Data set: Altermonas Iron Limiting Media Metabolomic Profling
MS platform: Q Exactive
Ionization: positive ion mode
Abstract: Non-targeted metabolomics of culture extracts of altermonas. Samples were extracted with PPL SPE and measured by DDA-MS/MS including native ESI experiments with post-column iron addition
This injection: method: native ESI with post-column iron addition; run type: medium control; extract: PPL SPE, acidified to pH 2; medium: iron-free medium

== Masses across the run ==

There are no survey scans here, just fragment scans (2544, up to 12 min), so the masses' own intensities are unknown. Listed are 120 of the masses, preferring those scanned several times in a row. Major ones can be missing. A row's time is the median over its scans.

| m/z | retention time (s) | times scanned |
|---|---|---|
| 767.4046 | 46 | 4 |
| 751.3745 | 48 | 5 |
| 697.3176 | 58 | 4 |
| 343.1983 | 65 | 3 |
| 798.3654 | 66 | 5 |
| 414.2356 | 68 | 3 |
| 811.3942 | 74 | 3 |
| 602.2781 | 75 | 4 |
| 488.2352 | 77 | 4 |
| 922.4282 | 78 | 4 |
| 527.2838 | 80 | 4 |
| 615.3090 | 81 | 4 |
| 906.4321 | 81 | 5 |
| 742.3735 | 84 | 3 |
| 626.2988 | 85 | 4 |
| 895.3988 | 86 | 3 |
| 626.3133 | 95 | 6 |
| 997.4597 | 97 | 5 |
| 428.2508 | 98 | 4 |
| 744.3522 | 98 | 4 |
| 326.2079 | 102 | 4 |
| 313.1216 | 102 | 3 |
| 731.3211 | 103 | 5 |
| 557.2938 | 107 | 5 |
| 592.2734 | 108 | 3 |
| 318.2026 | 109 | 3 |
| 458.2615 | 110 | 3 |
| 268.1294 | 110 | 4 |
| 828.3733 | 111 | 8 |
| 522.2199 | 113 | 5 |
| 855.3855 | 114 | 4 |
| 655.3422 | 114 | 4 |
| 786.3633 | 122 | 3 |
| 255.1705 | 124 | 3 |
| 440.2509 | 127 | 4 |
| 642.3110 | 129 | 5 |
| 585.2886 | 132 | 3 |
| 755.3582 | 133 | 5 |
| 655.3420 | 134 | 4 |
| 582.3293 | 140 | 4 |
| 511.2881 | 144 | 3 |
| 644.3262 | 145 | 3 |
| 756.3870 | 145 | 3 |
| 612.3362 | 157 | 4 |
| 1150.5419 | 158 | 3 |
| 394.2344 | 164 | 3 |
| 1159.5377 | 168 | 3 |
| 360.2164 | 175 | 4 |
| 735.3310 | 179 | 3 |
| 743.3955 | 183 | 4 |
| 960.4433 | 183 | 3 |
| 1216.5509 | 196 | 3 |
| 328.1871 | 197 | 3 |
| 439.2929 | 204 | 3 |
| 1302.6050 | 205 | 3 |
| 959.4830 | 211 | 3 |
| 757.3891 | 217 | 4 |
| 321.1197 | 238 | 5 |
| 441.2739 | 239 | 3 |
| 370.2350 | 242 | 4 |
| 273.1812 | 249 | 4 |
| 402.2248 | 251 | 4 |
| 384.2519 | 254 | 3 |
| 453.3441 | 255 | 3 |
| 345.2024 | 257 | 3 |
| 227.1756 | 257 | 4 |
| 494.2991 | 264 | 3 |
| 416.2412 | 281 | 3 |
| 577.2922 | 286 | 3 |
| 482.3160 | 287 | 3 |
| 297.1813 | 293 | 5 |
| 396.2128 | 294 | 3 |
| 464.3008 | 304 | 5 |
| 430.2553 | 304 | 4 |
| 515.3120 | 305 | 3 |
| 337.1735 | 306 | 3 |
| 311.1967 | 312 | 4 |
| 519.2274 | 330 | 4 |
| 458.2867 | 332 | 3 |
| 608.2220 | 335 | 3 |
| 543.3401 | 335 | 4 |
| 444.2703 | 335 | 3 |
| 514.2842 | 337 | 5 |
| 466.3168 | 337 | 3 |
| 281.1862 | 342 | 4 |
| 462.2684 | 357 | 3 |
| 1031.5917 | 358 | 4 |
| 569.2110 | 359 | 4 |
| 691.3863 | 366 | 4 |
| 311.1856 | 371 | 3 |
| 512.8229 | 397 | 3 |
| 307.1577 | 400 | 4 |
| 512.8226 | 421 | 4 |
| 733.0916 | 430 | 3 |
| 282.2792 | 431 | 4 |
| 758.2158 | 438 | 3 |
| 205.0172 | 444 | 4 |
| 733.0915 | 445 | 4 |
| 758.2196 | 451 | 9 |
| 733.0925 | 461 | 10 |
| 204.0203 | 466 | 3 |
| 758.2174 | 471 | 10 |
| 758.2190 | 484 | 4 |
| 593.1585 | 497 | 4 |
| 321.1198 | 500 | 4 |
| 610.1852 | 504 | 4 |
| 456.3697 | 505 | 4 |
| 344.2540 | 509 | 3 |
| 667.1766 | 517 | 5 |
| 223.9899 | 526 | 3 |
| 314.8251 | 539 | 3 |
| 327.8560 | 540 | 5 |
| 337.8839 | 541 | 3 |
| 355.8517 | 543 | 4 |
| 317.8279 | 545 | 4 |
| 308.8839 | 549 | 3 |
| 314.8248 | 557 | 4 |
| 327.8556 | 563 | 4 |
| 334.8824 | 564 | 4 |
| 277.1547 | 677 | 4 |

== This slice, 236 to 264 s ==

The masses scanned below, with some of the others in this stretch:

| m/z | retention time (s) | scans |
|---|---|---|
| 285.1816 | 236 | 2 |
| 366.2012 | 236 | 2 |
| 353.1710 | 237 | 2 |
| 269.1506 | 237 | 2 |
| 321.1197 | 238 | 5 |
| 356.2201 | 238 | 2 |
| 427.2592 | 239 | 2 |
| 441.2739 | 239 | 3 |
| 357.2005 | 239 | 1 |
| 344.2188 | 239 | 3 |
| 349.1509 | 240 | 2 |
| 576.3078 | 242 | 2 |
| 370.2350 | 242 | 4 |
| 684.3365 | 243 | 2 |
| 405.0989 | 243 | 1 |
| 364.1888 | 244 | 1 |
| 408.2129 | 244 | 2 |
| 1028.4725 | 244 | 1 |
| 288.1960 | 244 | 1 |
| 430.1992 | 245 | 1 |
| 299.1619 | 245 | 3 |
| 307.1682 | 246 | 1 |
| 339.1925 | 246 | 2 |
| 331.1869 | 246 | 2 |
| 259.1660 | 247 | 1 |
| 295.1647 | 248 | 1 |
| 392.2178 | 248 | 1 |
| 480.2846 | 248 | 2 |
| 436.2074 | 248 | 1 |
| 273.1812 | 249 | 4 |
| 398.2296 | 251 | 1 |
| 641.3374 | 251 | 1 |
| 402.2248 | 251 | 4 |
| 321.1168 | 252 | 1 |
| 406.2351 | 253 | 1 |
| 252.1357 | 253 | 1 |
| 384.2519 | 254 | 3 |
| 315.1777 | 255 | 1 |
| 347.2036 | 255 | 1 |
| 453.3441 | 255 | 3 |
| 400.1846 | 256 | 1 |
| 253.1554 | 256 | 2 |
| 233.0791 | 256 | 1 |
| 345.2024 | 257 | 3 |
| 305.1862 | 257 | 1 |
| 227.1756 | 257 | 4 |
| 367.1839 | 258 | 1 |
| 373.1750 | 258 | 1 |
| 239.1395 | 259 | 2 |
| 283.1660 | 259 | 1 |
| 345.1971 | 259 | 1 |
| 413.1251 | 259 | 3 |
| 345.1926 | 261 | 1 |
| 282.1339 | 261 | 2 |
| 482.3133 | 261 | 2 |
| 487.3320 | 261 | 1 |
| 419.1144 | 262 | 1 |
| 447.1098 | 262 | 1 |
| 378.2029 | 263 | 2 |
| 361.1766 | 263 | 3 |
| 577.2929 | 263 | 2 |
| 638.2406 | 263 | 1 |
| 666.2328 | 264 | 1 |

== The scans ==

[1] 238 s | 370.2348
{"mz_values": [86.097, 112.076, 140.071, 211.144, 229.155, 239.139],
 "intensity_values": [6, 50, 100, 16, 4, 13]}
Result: Ion formula probably C18H32N3O5+. This scan alone may not settle the call.
Fragment ions:
m/z 239.139 C12H19N2O3+
m/z 211.144 C11H19N2O2+
m/z 140.071 C7H10NO2+
m/z 112.076 C6H10NO+
m/z 86.097 C5H12N+

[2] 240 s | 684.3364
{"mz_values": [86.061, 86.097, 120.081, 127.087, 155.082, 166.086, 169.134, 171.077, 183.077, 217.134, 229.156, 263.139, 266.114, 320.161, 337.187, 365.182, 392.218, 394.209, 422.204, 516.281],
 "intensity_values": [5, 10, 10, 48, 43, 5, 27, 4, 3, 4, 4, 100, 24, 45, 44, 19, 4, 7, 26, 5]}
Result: Ion C33H46N7O9+, likely [M+H]+ of C33H45N7O9; structure open. Class: Carboxylic acids and derivatives.
Fragment ions:
m/z 422.204 C19H28N5O6+
m/z 266.114 C12H16N3O4+
m/z 263.139 C14H19N2O3+
m/z 229.156 C11H21N2O3+
m/z 217.134 C13H17N2O+
m/z 171.077 C7H11N2O3+
m/z 169.134 C9H17N2O+
m/z 166.086 C9H12NO2+
m/z 155.082 C7H11N2O2+
m/z 127.087 C6H11N2O+
m/z 120.081 C8H10N+
m/z 86.097 C5H12N+
m/z 86.061 C4H8NO+

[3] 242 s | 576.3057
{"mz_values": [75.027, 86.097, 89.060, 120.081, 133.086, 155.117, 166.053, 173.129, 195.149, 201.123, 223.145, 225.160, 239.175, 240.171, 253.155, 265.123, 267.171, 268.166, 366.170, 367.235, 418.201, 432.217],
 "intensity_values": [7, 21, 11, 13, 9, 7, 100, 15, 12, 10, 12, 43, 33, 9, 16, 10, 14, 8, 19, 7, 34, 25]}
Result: Low-mass fragments fit 173.129 C8H17N2O2+, 133.086 C6H13O3+, 120.081 C8H10N+, 89.060 C4H9O2+, 86.097 C5H12N+. No confident formula. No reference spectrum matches.

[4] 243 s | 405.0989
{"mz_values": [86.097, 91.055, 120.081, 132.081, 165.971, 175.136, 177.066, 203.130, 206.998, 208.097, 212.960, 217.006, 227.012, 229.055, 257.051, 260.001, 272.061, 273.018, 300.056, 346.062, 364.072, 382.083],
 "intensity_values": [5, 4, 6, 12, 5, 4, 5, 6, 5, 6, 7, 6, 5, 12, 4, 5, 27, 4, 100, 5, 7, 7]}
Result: Low-mass fragments fit 132.081 C9H10N+, 120.081 C8H10N+. No confident formula. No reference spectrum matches.

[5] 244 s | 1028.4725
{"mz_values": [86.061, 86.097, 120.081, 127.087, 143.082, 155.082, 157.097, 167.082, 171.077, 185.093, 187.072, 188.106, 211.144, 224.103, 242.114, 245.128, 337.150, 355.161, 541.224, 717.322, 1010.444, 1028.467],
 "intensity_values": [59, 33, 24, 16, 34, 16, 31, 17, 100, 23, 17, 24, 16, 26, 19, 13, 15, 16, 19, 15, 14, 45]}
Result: Low-mass fragments fit 171.077 C7H11N2O3+, 167.082 C8H11N2O2+, 157.097 C7H13N2O2+, 155.082 C7H11N2O2+, 143.082 C6H11N2O2+, 127.087 C6H11N2O+, 120.081 C8H10N+, 86.097 C5H12N+, 86.061 C4H8NO+. No confident formula. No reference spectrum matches.

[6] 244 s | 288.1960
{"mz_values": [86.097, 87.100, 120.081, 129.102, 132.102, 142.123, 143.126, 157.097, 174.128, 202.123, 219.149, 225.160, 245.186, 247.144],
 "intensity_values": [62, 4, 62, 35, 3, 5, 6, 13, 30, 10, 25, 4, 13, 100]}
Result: Low-mass fragments fit 174.128 C12H16N+, 142.123 C8H16NO+, 120.081 C8H10N+, 86.097 C5H12N+. No confident formula. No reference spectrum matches.

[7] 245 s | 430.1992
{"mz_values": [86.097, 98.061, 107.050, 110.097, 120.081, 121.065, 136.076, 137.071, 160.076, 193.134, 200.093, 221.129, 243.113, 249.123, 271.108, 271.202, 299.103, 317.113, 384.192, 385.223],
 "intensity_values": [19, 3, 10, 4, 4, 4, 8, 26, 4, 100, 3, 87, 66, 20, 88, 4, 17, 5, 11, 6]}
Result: Ion C22H28N3O6+, likely [M+H]+ of C22H27N3O6; structure open.
Fragment ions:
m/z 384.192 C21H26N3O4+
m/z 317.113 C16H17N2O5+
m/z 299.103 C16H15N2O4+
m/z 271.108 C15H15N2O3+
m/z 249.123 C13H17N2O3+
m/z 243.113 C14H15N2O2+
m/z 221.129 C12H17N2O2+
m/z 193.134 C11H17N2O+
m/z 137.071 C7H9N2O+
m/z 136.076 C8H10NO+
m/z 120.081 C8H10N+
m/z 107.050 C7H7O+
m/z 86.097 C5H12N+

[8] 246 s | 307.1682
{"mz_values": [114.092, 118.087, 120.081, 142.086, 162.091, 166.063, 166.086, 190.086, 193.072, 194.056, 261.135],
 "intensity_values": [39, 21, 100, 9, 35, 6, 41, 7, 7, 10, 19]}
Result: Low-mass fragments fit 142.086 C7H12NO2+, 120.081 C8H10N+, 118.087 C5H12NO2+, 114.092 C6H12NO+. Candidate ion formulas, none certain: C13H27N2O4S+, score 0.47. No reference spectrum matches.

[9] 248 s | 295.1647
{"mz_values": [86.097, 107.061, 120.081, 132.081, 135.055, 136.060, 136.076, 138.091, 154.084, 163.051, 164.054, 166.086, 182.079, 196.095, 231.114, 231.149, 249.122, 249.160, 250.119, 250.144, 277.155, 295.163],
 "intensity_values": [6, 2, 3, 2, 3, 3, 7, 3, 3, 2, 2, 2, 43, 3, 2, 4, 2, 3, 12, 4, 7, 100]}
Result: Ion C13H24N2NaO4+, likely [M+Na]+ of C13H24N2O4; structure open. Class: Carboxylic acids and derivatives.
Fragment ions:
m/z 295.163 C13H24N2NaO4+ (precursor)
m/z 249.122 C11H18N2NaO3+
m/z 196.095 C8H15NNaO3+
m/z 182.079 C7H13NNaO3+
m/z 154.084 C6H13NNaO2+
m/z 138.091 C8H12NO+
m/z 136.076 C8H10NO+
m/z 136.060 C4H10NO4+
m/z 135.055 C7H7N2O+
m/z 120.081 C8H10N+
m/z 86.097 C5H12N+

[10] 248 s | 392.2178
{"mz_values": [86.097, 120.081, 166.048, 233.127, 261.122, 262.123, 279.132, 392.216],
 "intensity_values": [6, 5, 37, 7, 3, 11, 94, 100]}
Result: Ion formula probably C18H31N3NaO5+.
Fragment ions:
m/z 392.216 C18H31N3NaO5+ (precursor)
m/z 279.132 C12H20N2NaO4+
m/z 233.127 C11H18N2NaO2+
m/z 166.048 C6H9NNaO3+
m/z 120.081 C8H10N+
m/z 86.097 C5H12N+

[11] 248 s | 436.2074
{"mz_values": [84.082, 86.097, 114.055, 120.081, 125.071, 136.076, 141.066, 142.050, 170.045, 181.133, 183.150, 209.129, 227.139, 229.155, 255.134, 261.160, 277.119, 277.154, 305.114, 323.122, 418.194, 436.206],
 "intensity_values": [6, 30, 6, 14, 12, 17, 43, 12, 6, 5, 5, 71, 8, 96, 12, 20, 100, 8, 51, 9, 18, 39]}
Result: Candidate ion formulas, none certain: C21H30N3O7+, score 0.80. If right, neutral C21H29N3O7, [M+H]+. Assuming C21H30N3O7+: assigned ions: 305.114 C15H17N2O5+, 277.119 C14H17N2O4+, 261.160 C15H21N2O2+, 255.134 C12H19N2O4+, 229.155 C11H21N2O3+, 227.139 C11H19N2O3+, 209.129 C11H17N2O2+, 183.150 C10H19N2O+, 181.133 C10H17N2O+, 170.045 C7H8NO4+, 142.050 C6H8NO3+, 141.066 C6H9N2O2+, 136.076 C8H10NO+, 125.071 C6H9N2O+, 120.081 C8H10N+, 114.055 C5H8NO2+, 86.097 C5H12N+, 84.082 C5H10N+. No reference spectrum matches.

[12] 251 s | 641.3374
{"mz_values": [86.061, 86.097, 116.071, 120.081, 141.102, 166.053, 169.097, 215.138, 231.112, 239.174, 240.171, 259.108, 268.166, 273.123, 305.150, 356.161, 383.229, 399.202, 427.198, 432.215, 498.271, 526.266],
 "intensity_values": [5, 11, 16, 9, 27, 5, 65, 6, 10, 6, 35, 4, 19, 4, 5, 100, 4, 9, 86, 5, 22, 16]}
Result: Low-mass fragments fit 169.097 C8H13N2O2+, 141.102 C7H13N2O+, 120.081 C8H10N+, 116.071 C5H10NO2+, 86.097 C5H12N+. No confident formula. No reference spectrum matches.

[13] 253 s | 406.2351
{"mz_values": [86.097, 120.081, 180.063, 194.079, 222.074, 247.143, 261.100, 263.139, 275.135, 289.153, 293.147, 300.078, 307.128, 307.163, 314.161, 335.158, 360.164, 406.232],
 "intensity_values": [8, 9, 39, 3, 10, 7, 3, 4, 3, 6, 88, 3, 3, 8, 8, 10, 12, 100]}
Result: Low-mass fragments fit 120.081 C8H10N+, 86.097 C5H12N+. No confident formula. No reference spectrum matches.

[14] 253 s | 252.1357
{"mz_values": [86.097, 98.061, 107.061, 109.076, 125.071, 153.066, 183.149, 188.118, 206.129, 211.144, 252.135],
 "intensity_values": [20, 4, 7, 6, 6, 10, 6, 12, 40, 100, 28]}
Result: Ion formula probably C12H18N3O3+.

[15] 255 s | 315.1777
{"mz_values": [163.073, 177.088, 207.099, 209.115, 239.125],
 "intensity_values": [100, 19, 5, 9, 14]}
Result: No confident formula. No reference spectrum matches.

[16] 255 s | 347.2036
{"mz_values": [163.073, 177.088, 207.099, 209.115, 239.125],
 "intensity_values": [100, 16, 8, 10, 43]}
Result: Tentatively COCNc1nc(N(COC)COC)nc(N(COC)COC)n1 (C13H26N6O5, [M+H]+). Class: Triazines.
Fragment ions:
m/z 177.088 C7H9N6+
m/z 163.073 C6H7N6+
Candidates for C13H26N6O5 [M+H]+, with the chance of each:
COCNc1nc(N(COC)COC)nc(N(COC)COC)n1: 0.69
none of these: 0.31

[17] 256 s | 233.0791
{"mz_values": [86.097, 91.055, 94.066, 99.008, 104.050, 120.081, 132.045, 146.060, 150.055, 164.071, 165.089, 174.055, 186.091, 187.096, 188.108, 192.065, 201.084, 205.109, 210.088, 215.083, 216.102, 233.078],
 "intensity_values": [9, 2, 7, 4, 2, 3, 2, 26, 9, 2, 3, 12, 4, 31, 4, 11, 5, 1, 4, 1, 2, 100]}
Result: Low-mass fragments fit 104.050 C7H6N+, 99.008 C4H3O3+, 94.066 C6H8N+, 91.055 C7H7+, 86.097 C5H12N+. No confident formula. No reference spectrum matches.

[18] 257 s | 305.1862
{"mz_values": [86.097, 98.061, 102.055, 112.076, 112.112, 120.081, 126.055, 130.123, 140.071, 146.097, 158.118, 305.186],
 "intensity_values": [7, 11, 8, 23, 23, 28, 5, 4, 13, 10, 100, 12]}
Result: Composition C17H25N2O3+; not identified further. Class: Carboxylic acids and derivatives. This scan alone may not settle the call.
Fragment ions:
m/z 305.186 C17H25N2O3+ (precursor)
m/z 158.118 C8H16NO2+
m/z 146.097 C10H12N+
m/z 140.071 C7H10NO2+
m/z 130.123 C7H16NO+
m/z 126.055 C6H8NO2+
m/z 120.081 C8H10N+
m/z 112.112 C7H14N+
m/z 112.076 C6H10NO+
m/z 102.055 C4H8NO2+
m/z 98.061 C5H8NO+
m/z 86.097 C5H12N+
Candidates for C17H24N2O3 [M+H]+, with the chance of each:
CC(C)CC(NC(C)C(=O)N1CCc2ccccc21)C(=O)O (in silico): 0.07
Ethylaminobenzylmethylcarbonyl group, CCCCC(C(=O)O)N1CCNC(Cc2ccccc2)C1=O: 0.06
none of these: 0.87

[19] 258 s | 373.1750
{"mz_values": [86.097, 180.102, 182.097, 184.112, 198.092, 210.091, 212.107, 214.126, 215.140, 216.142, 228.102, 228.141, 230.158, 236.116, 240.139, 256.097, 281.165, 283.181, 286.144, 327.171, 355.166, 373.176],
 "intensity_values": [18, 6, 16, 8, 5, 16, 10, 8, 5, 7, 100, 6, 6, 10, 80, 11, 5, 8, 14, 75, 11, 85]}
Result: Ion C20H25N2O5+, likely [M+H]+ of C20H24N2O5; structure open. Class: Carboxylic acids and derivatives.
Fragment ions:
m/z 373.176 C20H25N2O5+ (precursor)
m/z 355.166 C20H23N2O4+
m/z 327.171 C19H23N2O3+
m/z 286.144 C17H20NO3+
m/z 283.181 C18H23N2O+
m/z 281.165 C18H21N2O+
m/z 256.097 C15H14NO3+
m/z 240.139 C16H18NO+
m/z 228.102 C14H14NO2+
m/z 215.140 C10H19N2O3+
m/z 212.107 C14H14NO+
m/z 210.091 C14H12NO+
m/z 198.092 C13H12NO+
m/z 184.112 C13H14N+
m/z 182.097 C13H12N+
m/z 180.102 C10H14NO2+
m/z 86.097 C5H12N+

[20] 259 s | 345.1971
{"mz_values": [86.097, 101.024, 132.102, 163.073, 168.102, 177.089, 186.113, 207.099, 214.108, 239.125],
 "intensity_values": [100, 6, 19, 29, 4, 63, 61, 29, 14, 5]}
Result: Low-mass fragments fit 132.102 C6H14NO2+, 101.024 C4H5O3+, 86.097 C5H12N+. No confident formula. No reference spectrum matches.

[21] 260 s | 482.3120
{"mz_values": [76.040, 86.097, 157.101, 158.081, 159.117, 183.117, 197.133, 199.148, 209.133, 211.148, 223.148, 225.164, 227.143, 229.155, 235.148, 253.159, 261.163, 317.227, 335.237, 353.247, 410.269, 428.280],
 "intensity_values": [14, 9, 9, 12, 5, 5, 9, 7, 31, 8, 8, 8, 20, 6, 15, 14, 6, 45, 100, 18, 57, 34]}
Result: Neutral losses: 3 H2O to 428.280. Candidate ion formulas, none certain: C26H44NO7+, score 0.83. Assuming C26H44NO7+: peaks explained: 428.280 C26H38NO4+, 410.269 C26H36NO3+, 353.247 C24H33O2+, 335.237 C24H31O+, 317.227 C24H29+, 253.159 C18H21O+, 235.148 C18H19+, 227.143 C16H19O+, 225.164 C17H21+, 223.148 C17H19+, 211.148 C16H19+, 209.133 C16H17+, 199.148 C15H19+, 197.133 C15H17+, 183.117 C14H15+, 159.117 C12H15+, 158.081 C7H12NO3+, 157.101 C12H13+, 86.097 C5H12N+, 76.040 C2H6NO2+. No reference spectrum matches. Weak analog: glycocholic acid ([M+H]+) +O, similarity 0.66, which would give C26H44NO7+.

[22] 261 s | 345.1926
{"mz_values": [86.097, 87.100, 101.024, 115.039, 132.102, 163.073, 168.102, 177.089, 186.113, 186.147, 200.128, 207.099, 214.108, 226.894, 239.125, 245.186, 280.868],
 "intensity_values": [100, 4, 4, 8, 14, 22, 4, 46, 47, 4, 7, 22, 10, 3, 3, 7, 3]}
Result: Low-mass fragments fit 132.102 C6H14NO2+, 115.039 C5H7O3+, 86.097 C5H12N+. No confident formula. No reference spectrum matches.

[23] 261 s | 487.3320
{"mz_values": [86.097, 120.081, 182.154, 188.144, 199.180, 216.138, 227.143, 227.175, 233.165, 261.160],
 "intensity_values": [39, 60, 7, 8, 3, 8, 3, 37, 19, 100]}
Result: Candidate ion formulas, none certain: C32H43N2O2+, score 0.77. If right, neutral C32H42N2O2, [M+H]+. Assuming C32H43N2O2+: assigned product ions: 261.160 C15H21N2O2+, 233.165 C14H21N2O+, 227.175 C12H23N2O2+, 216.138 C14H18NO+, 188.144 C13H18N+, 182.154 C11H20NO+, 120.081 C8H10N+, 86.097 C5H12N+. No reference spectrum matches.

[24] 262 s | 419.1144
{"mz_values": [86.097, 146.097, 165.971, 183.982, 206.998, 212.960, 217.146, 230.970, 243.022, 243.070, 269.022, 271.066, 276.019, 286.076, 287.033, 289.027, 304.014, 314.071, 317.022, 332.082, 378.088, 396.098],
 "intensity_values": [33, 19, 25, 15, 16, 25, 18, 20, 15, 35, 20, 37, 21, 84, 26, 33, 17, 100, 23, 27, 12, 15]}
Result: Low-mass fragments fit 146.097 C10H12N+, 86.097 C5H12N+. No confident formula. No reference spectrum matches.

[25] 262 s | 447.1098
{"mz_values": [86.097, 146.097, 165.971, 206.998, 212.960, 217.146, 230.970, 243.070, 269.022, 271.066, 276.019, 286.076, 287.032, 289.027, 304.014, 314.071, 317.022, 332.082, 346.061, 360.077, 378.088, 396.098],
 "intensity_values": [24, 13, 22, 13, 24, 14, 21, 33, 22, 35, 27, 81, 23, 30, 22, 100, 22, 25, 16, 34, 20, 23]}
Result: Low-mass fragments fit 146.097 C10H12N+, 86.097 C5H12N+. No confident formula. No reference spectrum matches.

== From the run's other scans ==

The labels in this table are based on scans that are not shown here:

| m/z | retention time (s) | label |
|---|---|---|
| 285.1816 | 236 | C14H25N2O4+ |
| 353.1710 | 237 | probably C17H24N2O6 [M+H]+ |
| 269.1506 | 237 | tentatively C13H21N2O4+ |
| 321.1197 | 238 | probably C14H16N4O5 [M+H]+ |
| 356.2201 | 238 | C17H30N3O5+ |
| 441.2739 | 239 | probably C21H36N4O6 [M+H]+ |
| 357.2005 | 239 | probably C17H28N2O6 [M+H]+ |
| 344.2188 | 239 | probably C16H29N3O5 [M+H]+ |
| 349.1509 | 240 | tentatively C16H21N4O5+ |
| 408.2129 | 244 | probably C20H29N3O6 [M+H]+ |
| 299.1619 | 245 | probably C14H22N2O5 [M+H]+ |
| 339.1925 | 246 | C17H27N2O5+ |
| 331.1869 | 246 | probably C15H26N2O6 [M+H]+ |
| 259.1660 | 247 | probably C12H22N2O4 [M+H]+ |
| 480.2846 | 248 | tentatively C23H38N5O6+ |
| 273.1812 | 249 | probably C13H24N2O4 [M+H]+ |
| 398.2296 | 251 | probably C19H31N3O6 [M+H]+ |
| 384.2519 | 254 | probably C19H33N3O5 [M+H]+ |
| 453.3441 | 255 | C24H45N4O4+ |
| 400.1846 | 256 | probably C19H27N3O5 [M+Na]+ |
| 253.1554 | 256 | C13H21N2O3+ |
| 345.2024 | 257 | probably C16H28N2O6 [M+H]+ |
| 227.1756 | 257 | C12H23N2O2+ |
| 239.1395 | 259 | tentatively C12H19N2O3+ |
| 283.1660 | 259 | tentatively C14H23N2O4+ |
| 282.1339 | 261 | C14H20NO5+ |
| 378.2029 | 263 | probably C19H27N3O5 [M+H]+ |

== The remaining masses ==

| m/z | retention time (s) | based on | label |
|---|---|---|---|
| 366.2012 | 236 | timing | probably [M+Na]+ of the molecule that gives 344.2188 (C16H29N3O5) |
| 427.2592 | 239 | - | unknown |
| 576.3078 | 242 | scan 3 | unknown |
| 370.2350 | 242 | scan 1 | tentatively C18H32N3O5+ |
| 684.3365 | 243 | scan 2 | probably C33H45N7O9 [M+H]+ |
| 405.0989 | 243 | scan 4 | unknown |
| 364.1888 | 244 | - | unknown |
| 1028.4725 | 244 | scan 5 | unknown |
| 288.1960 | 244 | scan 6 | unknown |
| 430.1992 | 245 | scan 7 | probably C22H27N3O6 [M+H]+ |
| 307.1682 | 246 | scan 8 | unknown |
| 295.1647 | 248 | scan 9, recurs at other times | probably C13H24N2O4 [M+Na]+ (perhaps background, or a peak's tail) |
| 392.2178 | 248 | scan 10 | tentatively C18H31N3NaO5+ |
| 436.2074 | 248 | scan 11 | unknown |
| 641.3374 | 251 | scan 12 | unknown |
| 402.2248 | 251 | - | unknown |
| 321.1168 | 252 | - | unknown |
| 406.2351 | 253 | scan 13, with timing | probably [M+Na]+ of the molecule that gives 384.2519 (C19H33N3O5) |
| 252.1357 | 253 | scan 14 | tentatively C12H18N3O3+ |
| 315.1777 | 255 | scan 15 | unknown |
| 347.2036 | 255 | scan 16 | tentatively COCNc1nc(N(COC)COC)nc(N(COC)COC)n1, C13H26N6O5 [M+H]+, usually a lab contaminant |
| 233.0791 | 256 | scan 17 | unknown |
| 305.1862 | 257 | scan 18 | probably C17H25N2O3+ |
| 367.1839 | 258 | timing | probably [M+Na]+ of the molecule that gives 345.2024 (C16H28N2O6) |
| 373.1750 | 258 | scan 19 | probably C20H24N2O5 [M+H]+ |
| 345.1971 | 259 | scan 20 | unknown |
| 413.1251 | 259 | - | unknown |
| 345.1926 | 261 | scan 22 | unknown |
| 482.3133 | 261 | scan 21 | unknown |
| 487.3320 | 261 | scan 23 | unknown |
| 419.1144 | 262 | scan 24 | unknown |
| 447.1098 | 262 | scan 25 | unknown |
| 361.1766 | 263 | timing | probably [M+H-NH3]+ of the molecule that gives 378.2029 (C19H27N3O5) |
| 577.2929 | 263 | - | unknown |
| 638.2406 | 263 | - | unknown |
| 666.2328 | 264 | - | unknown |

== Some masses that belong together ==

- At 239 s, 2 masses probably come from one molecule, C16H29N3O5: 344.2188 [M+H]+ and 366.2012 [M+Na]+.
- At 254 s, 2 masses probably come from one molecule, C19H33N3O5: 384.2519 [M+H]+ and 406.2351 [M+Na]+.
- At 257 s, 2 masses probably come from one molecule, C16H28N2O6: 345.2024 [M+H]+ and 367.1839 [M+Na]+.
- At 263 s, 2 masses probably come from one molecule, C19H27N3O5: 378.2029 [M+H]+ and 361.1766 [M+H-NH3]+.